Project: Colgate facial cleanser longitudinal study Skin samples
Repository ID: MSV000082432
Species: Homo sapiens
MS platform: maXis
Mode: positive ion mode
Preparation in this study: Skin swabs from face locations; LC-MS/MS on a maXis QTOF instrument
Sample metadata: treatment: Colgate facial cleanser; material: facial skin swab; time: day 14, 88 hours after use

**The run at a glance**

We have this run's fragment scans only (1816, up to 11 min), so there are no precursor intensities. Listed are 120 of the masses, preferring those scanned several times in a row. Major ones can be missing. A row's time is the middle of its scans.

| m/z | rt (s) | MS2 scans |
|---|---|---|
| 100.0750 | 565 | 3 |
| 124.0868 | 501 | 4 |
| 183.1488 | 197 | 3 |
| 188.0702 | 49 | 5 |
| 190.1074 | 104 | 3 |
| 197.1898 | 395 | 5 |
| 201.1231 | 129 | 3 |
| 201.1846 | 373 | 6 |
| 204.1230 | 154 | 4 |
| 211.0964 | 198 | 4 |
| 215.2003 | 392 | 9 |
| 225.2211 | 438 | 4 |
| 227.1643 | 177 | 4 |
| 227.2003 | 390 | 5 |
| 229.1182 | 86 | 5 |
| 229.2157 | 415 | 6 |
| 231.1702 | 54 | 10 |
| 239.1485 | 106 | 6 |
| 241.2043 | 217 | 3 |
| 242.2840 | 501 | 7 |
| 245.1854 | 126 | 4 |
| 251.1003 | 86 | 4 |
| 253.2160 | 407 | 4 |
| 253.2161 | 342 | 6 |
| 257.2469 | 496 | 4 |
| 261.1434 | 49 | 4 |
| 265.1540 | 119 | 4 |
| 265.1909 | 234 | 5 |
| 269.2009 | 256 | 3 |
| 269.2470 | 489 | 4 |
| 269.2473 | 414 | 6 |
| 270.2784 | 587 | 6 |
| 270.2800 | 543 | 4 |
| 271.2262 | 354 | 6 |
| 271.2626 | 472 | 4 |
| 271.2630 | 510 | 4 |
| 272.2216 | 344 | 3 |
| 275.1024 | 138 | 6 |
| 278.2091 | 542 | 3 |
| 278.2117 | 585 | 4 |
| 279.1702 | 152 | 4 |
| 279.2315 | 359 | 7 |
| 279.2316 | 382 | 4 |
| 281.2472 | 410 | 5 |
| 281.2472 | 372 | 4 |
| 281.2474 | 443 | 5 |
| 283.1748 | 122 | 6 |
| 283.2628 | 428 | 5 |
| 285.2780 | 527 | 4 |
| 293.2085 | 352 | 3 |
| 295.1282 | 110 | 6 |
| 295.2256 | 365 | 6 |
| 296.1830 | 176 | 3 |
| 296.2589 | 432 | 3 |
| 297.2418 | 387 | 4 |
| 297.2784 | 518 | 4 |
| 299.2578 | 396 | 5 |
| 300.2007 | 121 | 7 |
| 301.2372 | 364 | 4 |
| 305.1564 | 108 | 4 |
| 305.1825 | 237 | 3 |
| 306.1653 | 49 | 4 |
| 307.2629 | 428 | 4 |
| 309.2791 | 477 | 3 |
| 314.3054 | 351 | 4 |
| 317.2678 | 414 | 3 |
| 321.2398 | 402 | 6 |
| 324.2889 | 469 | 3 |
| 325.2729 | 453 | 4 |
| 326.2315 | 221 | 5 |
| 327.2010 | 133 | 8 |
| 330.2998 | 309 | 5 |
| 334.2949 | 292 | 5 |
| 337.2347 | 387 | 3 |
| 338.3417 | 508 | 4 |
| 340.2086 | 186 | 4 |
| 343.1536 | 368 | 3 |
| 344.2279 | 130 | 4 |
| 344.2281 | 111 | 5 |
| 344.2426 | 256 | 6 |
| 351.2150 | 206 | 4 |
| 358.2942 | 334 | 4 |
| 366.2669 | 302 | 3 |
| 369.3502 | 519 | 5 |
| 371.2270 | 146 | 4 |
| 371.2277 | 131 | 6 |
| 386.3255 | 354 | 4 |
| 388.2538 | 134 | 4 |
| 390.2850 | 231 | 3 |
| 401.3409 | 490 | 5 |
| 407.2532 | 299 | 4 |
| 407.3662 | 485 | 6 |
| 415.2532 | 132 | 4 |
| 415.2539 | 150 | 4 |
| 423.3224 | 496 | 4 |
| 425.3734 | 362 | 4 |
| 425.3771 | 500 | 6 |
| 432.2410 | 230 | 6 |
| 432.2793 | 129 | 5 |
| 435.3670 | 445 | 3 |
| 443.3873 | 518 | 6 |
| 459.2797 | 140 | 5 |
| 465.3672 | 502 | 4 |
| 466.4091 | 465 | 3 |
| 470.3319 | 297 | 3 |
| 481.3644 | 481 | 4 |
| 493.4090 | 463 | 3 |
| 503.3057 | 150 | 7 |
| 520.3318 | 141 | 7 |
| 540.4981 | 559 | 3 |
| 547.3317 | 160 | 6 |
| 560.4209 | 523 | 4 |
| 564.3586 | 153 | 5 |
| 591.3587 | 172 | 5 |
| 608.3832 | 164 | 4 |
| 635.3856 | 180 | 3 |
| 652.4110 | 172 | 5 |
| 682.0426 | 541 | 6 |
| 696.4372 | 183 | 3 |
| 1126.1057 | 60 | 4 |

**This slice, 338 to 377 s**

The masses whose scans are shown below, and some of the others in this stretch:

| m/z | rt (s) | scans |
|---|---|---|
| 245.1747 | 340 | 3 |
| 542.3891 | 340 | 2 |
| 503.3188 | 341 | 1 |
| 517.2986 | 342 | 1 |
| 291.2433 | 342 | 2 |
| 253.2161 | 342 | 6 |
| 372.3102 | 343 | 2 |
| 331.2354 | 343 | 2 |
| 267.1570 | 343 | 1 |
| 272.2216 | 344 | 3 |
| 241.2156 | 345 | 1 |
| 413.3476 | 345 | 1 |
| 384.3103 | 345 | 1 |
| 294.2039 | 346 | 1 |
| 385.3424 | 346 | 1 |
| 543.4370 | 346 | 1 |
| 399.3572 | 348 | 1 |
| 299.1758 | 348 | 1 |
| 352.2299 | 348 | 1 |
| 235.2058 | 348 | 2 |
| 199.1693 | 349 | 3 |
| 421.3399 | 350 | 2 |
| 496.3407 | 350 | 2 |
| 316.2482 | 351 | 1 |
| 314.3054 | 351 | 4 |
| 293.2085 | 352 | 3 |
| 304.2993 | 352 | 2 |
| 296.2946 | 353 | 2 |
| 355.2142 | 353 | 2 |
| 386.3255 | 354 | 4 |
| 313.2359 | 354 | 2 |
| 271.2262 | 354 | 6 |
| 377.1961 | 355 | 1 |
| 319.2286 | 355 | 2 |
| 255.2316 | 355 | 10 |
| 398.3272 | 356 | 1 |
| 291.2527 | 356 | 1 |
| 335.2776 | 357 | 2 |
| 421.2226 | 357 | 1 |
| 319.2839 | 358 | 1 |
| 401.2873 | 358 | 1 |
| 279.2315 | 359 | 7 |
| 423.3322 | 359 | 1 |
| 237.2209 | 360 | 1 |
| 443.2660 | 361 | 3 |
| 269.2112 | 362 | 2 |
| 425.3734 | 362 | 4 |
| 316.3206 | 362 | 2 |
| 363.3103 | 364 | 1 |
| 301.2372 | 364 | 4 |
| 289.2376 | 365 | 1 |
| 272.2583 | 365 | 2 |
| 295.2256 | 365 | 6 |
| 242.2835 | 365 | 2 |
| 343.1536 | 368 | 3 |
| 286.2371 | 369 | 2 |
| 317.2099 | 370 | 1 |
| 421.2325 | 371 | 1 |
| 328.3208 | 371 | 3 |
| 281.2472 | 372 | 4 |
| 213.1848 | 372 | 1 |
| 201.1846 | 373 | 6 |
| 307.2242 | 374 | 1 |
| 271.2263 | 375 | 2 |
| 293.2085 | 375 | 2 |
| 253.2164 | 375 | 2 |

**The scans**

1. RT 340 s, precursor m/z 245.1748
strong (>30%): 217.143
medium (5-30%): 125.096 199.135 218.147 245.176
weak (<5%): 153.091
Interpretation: [M+H]+ of C13H24O4, probably Diethyl azelate, CCOC(=O)CCCCCCCC(=O)OCC.
Candidates for C13H24O4 [M+H]+, with the chance of each:
- Diethyl azelate, CCOC(=O)CCCCCCCC(=O)OCC: 0.82
- none of these: 0.18
Peak assignments:
- 125.096 C8H13O+
- 217.143 C11H21O4+
- 245.176 C13H25O4+ (precursor)

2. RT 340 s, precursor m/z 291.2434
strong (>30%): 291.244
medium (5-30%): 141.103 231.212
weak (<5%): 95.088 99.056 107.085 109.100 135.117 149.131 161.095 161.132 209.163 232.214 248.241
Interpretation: Likely formula C18H30N2O ([M+H]+, ion C18H31N2O+).
Peak assignments:
- 99.056 C4H7N2O+
- 107.085 C8H11+
- 109.100 C8H13+
- 135.117 C10H15+
- 141.103 C7H13N2O+
- 149.131 C11H17+
- 161.095 C11H13O+
- 161.132 C12H17+
- 209.163 C12H21N2O+
- 231.212 C17H27+
- 291.244 C18H31N2O+ (precursor)

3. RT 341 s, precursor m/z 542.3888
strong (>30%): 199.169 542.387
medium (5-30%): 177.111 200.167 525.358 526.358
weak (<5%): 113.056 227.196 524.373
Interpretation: [M+NH4]+ of C26H52O10; best candidate, uncertain: CCCCCCCCCC(=O)OCCOCCOCCOCCOCCOCCOCCOCCO. A better scan would help confirm this.
Candidates for C26H52O10 [M+NH4]+, with the chance of each:
- CCCCCCCCCC(=O)OCCOCCOCCOCCOCCOCCOCCOCCO: 0.66
- none of these: 0.34
Peak assignments:
- 177.111 C8H17O4+
- 199.169 C12H23O2+
- 525.358 C26H53O10+
- 542.387 C26H56NO10+ (precursor)

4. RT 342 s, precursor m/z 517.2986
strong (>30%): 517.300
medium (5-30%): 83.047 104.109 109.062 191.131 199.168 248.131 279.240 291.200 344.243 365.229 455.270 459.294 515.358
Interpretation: Ion formula probably C23H49O10S+. A better scan would help confirm this.

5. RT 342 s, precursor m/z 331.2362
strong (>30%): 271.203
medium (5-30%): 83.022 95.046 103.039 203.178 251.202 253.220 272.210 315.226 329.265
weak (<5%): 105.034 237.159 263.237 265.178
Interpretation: Low-mass fragments fit 103.039 C4H7O3+. Candidate ion formulas, none certain: C20H31N2O2+, score 0.19.

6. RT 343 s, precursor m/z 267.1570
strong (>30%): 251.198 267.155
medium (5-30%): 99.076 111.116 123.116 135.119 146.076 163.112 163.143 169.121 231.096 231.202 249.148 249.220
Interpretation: Comes out with scan 1, and the two masses fit one molecule, C13H24O4, as [M+H]+ there and [M+Na]+ here. Without that clue: Precursor loses H2O to 249.148. Low-mass fragments fit 163.143 C7H19N2O2+, 111.116 C8H15+.

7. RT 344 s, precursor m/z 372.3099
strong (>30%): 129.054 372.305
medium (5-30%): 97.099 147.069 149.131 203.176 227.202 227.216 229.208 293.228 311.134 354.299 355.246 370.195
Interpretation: Precursor loses H2O to 354.299.

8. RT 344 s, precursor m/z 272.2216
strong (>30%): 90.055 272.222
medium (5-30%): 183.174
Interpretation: The ion is C15H30NO3+. Likely class: Carboxylic acids and derivatives.
Peak assignments:
- 90.055 C3H8NO2+
- 183.174 C12H23O+
- 272.222 C15H30NO3+ (precursor)

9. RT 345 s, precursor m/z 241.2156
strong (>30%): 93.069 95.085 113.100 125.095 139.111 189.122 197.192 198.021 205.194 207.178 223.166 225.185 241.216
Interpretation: Ion formula probably C15H29O2+.
Candidates for C15H28O2 [M+H]+, with the chance of each:
- 3,3,11-trimethyl-4-propan-2-yl-1,5-dioxaspiro[5.5]undecane, CC(C)C1OC2(CCCCC2C)OCC1(C)C: 0.17
- 3-ethyl-9-methyl-4-propyl-1,5-dioxaspiro[5.5]undecane, CCCC1OC2(CCC(C)CC2)OCC1CC: 0.05
- none of these: 0.78
Peak assignments:
- 93.069 C7H9+
- 95.085 C7H11+
- 125.095 C8H13O+
- 139.111 C9H15O+
- 205.194 C15H25+
- 225.185 C14H25O2+
- 241.216 C15H29O2+ (precursor)

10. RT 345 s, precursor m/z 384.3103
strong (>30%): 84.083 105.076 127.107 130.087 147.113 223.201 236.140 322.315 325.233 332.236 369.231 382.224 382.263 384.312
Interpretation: Ion formula probably C22H42NO4+. Some main peaks are unassigned, so the spectrum may be mixed.

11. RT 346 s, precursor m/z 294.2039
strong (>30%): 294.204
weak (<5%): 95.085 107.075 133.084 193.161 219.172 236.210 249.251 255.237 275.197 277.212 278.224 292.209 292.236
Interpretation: The ion is C17H28NO3+. A better scan would help confirm this.

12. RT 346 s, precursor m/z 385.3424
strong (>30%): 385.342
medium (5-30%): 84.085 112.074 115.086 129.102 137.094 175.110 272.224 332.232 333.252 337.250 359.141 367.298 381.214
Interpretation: Ion formula probably C22H45N2O3+. A better scan would help confirm this.

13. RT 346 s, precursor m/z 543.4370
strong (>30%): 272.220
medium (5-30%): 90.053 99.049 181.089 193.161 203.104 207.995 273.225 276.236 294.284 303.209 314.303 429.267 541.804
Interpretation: Ion formula probably C30H59N2O6+.
Peak assignments:
- 272.220 C15H30NO3+
- 314.303 C19H40NO2+

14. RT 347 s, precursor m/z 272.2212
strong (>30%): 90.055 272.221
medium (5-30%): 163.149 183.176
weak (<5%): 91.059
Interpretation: Tentatively N-Dodecanoyl-N-methylglycine, CCCCCCCCCCCC(=O)N(C)CC(=O)O or a related isomer (C15H29NO3, [M+H]+).
Peak assignments:
- 90.055 C3H8NO2+
- 163.149 C12H19+
- 272.221 C15H30NO3+ (precursor)

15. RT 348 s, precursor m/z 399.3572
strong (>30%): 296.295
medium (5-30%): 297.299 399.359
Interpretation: Likely pendecamaine, CCCCCCCCCCCCCCCC(=O)NCCC[N+](C)(C)CC(=O)[O-] or a close isomer (C23H46N2O3, [M+H]+).
Peak assignments:
- 296.295 C19H38NO+
- 399.359 C23H47N2O3+ (precursor)

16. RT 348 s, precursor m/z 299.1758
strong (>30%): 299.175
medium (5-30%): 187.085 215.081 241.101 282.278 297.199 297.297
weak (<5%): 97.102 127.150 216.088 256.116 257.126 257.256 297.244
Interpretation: Ion formula probably C18H23N2O2+.

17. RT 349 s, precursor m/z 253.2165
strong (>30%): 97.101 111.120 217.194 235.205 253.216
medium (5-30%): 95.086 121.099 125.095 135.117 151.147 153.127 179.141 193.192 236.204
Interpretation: The ion is C16H29O2+.
Peak assignments:
- 95.086 C7H11+
- 97.101 C7H13+
- 125.095 C8H13O+
- 135.117 C10H15+
- 151.147 C11H19+
- 153.127 C10H17O+
- 217.194 C16H25+
- 235.205 C16H27O+
- 253.216 C16H29O2+ (precursor)

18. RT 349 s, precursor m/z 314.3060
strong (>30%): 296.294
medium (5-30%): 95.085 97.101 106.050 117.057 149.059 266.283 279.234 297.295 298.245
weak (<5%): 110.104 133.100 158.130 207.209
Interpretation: Likely formula C19H39NO2 ([M+H]+, ion C19H40NO2+).
Peak assignments:
- 95.085 C7H11+
- 97.101 C7H13+
- 133.100 C10H13+
- 266.283 C18H36N+
- 296.294 C19H38NO+

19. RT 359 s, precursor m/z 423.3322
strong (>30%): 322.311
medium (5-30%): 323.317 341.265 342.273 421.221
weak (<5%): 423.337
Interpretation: Ion formula probably C22H47O7+. A better scan would help confirm this.

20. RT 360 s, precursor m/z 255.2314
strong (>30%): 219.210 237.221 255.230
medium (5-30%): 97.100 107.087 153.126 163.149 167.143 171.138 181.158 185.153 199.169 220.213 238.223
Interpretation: The ion is C16H31O2+.
Peak assignments:
- 97.100 C7H13+
- 153.126 C10H17O+
- 167.143 C11H19O+
- 171.138 C10H19O2+
- 181.158 C12H21O+
- 185.153 C11H21O2+
- 199.169 C12H23O2+
- 219.210 C16H27+
- 237.221 C16H29O+
- 255.230 C16H31O2+ (precursor)

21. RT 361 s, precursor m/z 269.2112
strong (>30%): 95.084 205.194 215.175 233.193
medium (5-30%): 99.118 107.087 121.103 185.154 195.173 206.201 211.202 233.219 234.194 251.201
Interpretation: The ion is C16H29O3+.
Peak assignments:
- 95.084 C7H11+
- 99.118 C7H15+
- 107.087 C8H11+
- 185.154 C11H21O2+
- 195.173 C13H23O+
- 205.194 C15H25+
- 251.201 C16H27O2+

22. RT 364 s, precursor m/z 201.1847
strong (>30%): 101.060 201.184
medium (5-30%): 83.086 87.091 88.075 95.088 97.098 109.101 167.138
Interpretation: The ion is C12H25O2+.
Candidates for C12H24O2 [M+H]+, with the chance of each:
- 2-ethyl-2-[(2S,3S)-3-methylhexan-2-yl]-1,3-dioxolane, CCCC(C)C(C)C1(CC)OCCO1: 0.20
- 2,8-dimethyldecanoic acid, CCC(C)CCCCCC(C)C(=O)O: 0.04
- none of these: 0.76
Peak assignments:
- 83.086 C6H11+
- 101.060 C5H9O2+
- 109.101 C8H13+
- 201.184 C12H25O2+ (precursor)

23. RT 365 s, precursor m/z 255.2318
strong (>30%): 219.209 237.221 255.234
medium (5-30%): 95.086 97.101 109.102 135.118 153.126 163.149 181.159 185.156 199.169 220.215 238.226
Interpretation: The ion is C16H31O2+.
Peak assignments:
- 95.086 C7H11+
- 97.101 C7H13+
- 109.102 C8H13+
- 135.118 C10H15+
- 153.126 C10H17O+
- 181.159 C12H21O+
- 199.169 C12H23O2+
- 219.209 C16H27+
- 237.221 C16H29O+
- 255.234 C16H31O2+ (precursor)

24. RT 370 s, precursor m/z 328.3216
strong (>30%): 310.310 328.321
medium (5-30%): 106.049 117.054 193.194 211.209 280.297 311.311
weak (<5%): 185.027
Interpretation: The ion is C20H42NO2+.
Peak assignments:
- 280.297 C19H38N+
- 310.310 C20H40NO+
- 328.321 C20H42NO2+ (precursor)

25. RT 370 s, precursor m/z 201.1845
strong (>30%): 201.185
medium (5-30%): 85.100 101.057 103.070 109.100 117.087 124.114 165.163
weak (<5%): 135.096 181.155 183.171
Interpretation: Likely formula C12H24O2 ([M+H]+, ion C12H25O2+).

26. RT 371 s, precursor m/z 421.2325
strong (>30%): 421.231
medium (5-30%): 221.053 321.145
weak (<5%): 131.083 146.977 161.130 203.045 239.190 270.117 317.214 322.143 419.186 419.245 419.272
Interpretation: [M+Na]+ of C18H39O7P; best candidate, uncertain: Tri(butoxyethyl)phosphate, CCCCOCCOP(=O)(OCCOCCCC)OCCOCCCC.
Candidates for C18H39O7P [M+Na]+, with the chance of each:
- Tri(butoxyethyl)phosphate, CCCCOCCOP(=O)(OCCOCCCC)OCCOCCCC: 0.70
- none of these: 0.30
Peak assignments:
- 203.045 C6H13NaO4P+
- 221.053 C6H15NaO5P+
- 321.145 C12H27NaO6P+
- 421.231 C18H39NaO7P+ (precursor)

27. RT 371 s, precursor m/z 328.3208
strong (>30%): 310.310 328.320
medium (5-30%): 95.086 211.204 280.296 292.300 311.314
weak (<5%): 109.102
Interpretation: Likely formula C20H41NO2 ([M+H]+, ion C20H42NO2+).
Candidates for C20H41NO2 [M+H]+, with the chance of each:
- N,N-Dimethylsphingosine, CCCCCCCCCCCCCC=CC(O)C(CO)N(C)C: 0.14
- 2-(methylamino)nonadec-4-ene-1,3-diol, CCCCCCCCCCCCCCC=CC(O)C(CO)NC: 0.05
- none of these: 0.81
Peak assignments:
- 95.086 C7H11+
- 109.102 C8H13+
- 211.204 C14H27O+
- 292.300 C20H38N+
- 310.310 C20H40NO+
- 328.320 C20H42NO2+ (precursor)

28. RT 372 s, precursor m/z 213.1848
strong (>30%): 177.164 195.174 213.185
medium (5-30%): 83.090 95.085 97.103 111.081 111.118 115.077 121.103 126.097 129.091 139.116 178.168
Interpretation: Likely delta-Tridecalactone, CCCCCCCCC1CCCC(=O)O1 or a close isomer (C13H24O2, [M+H]+). Likely class: Lactones. A better scan would help confirm this.
Candidates for C13H24O2 [M+H]+, with the chance of each:
- delta-Tridecalactone, CCCCCCCCC1CCCC(=O)O1: 0.40
- 6-heptyl-5-methyloxan-2-one, CCCCCCCC1OC(=O)CCC1C: 0.04
- 8-hexyloxocan-2-one, CCCCCCC1CCCCCC(=O)O1: 0.03
- none of these: 0.53
Peak assignments:
- 95.085 C7H11+
- 111.081 C7H11O+
- 129.091 C7H13O2+
- 177.164 C13H21+
- 195.174 C13H23O+
- 213.185 C13H25O2+ (precursor)

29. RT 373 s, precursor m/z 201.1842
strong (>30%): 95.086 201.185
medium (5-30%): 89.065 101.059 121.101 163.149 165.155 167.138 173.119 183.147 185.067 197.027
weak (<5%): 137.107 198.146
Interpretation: Likely formula C12H24O2 ([M+H]+, ion C12H25O2+).
Candidates for C12H24O2 [M+H]+, with the chance of each:
- 3,7-Dimethyloctyl ethanoate, CC(=O)OCCC(C)CCCC(C)C: 0.12
- 1-methoxy-4-(2-methoxypropan-2-yl)-1-methylcyclohexane, COC1(C)CCC(C(C)(C)OC)CC1: 0.05
- 1-Hexanol, 5-methyl-2-(1-methylethyl)-, acetate, CC(=O)OCC(CCC(C)C)C(C)C: 0.04
- none of these: 0.79
Peak assignments:
- 95.086 C7H11+
- 101.059 C5H9O2+
- 121.101 C9H13+
- 201.185 C12H25O2+ (precursor)

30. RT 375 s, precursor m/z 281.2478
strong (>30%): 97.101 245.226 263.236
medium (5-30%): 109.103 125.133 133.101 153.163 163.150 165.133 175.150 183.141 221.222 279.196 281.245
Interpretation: The ion is C18H33O2+.
Peak assignments:
- 97.101 C7H13+
- 125.133 C9H17+
- 133.101 C10H13+
- 153.163 C11H21+
- 245.226 C18H29+
- 263.236 C18H31O+
- 281.245 C18H33O2+ (precursor)

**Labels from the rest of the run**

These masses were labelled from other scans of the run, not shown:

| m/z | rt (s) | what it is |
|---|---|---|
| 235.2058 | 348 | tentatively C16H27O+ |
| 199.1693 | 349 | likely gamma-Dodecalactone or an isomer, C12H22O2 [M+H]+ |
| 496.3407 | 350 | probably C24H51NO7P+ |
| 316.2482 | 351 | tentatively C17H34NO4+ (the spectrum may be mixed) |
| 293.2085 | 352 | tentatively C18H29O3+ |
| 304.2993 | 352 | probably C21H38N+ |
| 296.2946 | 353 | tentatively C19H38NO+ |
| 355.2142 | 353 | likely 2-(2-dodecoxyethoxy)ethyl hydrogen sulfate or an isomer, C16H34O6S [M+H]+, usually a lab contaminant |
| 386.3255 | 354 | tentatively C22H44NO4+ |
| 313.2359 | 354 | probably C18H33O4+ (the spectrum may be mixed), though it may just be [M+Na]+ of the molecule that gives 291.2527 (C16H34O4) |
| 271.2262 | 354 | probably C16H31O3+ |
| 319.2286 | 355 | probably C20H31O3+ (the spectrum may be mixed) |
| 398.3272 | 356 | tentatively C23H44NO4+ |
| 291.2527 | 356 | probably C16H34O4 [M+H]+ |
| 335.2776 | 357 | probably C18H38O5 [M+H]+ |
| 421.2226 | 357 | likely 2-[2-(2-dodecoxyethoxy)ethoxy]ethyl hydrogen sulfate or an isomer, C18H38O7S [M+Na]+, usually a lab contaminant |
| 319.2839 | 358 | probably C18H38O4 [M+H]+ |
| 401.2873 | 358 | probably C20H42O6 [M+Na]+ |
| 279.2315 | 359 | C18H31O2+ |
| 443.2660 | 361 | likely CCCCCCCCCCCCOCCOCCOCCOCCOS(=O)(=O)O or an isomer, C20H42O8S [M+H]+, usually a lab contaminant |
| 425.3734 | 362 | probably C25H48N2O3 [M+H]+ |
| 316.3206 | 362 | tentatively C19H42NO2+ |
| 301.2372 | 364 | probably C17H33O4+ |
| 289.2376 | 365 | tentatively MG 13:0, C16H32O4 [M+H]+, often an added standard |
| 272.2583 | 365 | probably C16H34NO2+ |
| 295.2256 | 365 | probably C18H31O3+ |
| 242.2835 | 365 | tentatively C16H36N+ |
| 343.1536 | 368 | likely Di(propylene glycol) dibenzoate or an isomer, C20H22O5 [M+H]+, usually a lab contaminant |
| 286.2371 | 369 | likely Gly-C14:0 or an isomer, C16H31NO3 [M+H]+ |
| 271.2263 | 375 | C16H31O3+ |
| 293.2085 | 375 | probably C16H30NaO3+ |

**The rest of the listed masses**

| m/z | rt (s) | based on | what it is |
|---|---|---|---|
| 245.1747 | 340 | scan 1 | likely Diethyl azelate, C13H24O4 [M+H]+, usually a lab contaminant |
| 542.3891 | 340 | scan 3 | tentatively CCCCCCCCCC(=O)OCCOCCOCCOCCOCCOCCOCCOCCO, C26H52O10 [M+NH4]+, usually a lab contaminant |
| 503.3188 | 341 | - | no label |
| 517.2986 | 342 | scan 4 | tentatively C23H49O10S+ |
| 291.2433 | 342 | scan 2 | probably C18H30N2O [M+H]+ |
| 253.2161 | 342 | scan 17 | C16H29O2+ |
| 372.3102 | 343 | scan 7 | no label |
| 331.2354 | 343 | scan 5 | no label |
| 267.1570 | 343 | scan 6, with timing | probably [M+Na]+ of the molecule that gives 245.1747 (likely Diethyl azelate), usually a lab contaminant |
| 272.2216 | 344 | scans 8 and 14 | tentatively N-Dodecanoyl-N-methylglycine or an isomer, C15H29NO3 [M+H]+, usually a lab contaminant |
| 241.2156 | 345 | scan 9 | tentatively C15H29O2+ |
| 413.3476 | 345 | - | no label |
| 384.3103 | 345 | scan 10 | tentatively C22H42NO4+ (the spectrum may be mixed) |
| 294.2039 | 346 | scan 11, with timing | probably C17H28NO3+, though it may just be [M+Na]+ of the molecule that gives 272.2216 (tentatively N-Dodecanoyl-N-methylglycine or an isomer), usually a lab contaminant |
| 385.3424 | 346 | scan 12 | tentatively C22H45N2O3+ |
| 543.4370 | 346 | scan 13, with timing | probably [2M+H]+ of the molecule that gives 272.2216 (tentatively N-Dodecanoyl-N-methylglycine or an isomer), usually a lab contaminant |
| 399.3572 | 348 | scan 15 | likely pendecamaine or an isomer, C23H46N2O3 [M+H]+, usually a lab contaminant |
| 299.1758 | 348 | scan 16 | tentatively C18H23N2O2+ |
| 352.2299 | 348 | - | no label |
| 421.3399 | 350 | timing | probably [M+Na]+ of the molecule that gives 399.3572 (likely pendecamaine or an isomer), usually a lab contaminant |
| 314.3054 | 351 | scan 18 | probably C19H39NO2 [M+H]+ |
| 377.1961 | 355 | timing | probably [M+Na]+ of the molecule that gives 355.2142 (likely 2-(2-dodecoxyethoxy)ethyl hydrogen sulfate or an isomer), usually a lab contaminant |
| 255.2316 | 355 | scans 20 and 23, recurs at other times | C16H31O2+ (perhaps background, or a peak's tail) |
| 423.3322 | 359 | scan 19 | tentatively C22H47O7+ |
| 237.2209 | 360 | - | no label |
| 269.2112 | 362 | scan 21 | C16H29O3+ |
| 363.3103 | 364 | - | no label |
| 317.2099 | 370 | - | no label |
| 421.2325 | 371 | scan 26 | tentatively Tri(butoxyethyl)phosphate, C18H39O7P [M+Na]+, usually a lab contaminant |
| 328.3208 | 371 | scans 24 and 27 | probably C20H41NO2 [M+H]+ |
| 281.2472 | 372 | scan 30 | C18H33O2+ |
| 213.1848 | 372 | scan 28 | likely delta-Tridecalactone or an isomer, C13H24O2 [M+H]+ |
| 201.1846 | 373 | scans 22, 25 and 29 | probably C12H24O2 [M+H]+ |
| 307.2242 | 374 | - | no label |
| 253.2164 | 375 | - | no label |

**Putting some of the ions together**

- At 340 s, 2 masses probably come from one molecule, likely Diethyl azelate (C13H24O4), usually a lab contaminant: 245.1747 [M+H]+ and 267.1570 [M+Na]+.
- At 344 s, 2 masses probably come from one molecule, tentatively N-Dodecanoyl-N-methylglycine or an isomer (C15H29NO3), usually a lab contaminant: 272.2216 [M+H]+ and 543.4370 [2M+H]+.
- At 348 s, 2 masses probably come from one molecule, likely pendecamaine or an isomer (C23H46N2O3), usually a lab contaminant: 399.3572 [M+H]+ and 421.3399 [M+Na]+.
- At 353 s, 2 masses probably come from one molecule, likely 2-(2-dodecoxyethoxy)ethyl hydrogen sulfate or an isomer (C16H34O6S), usually a lab contaminant: 355.2142 [M+H]+ and 377.1961 [M+Na]+.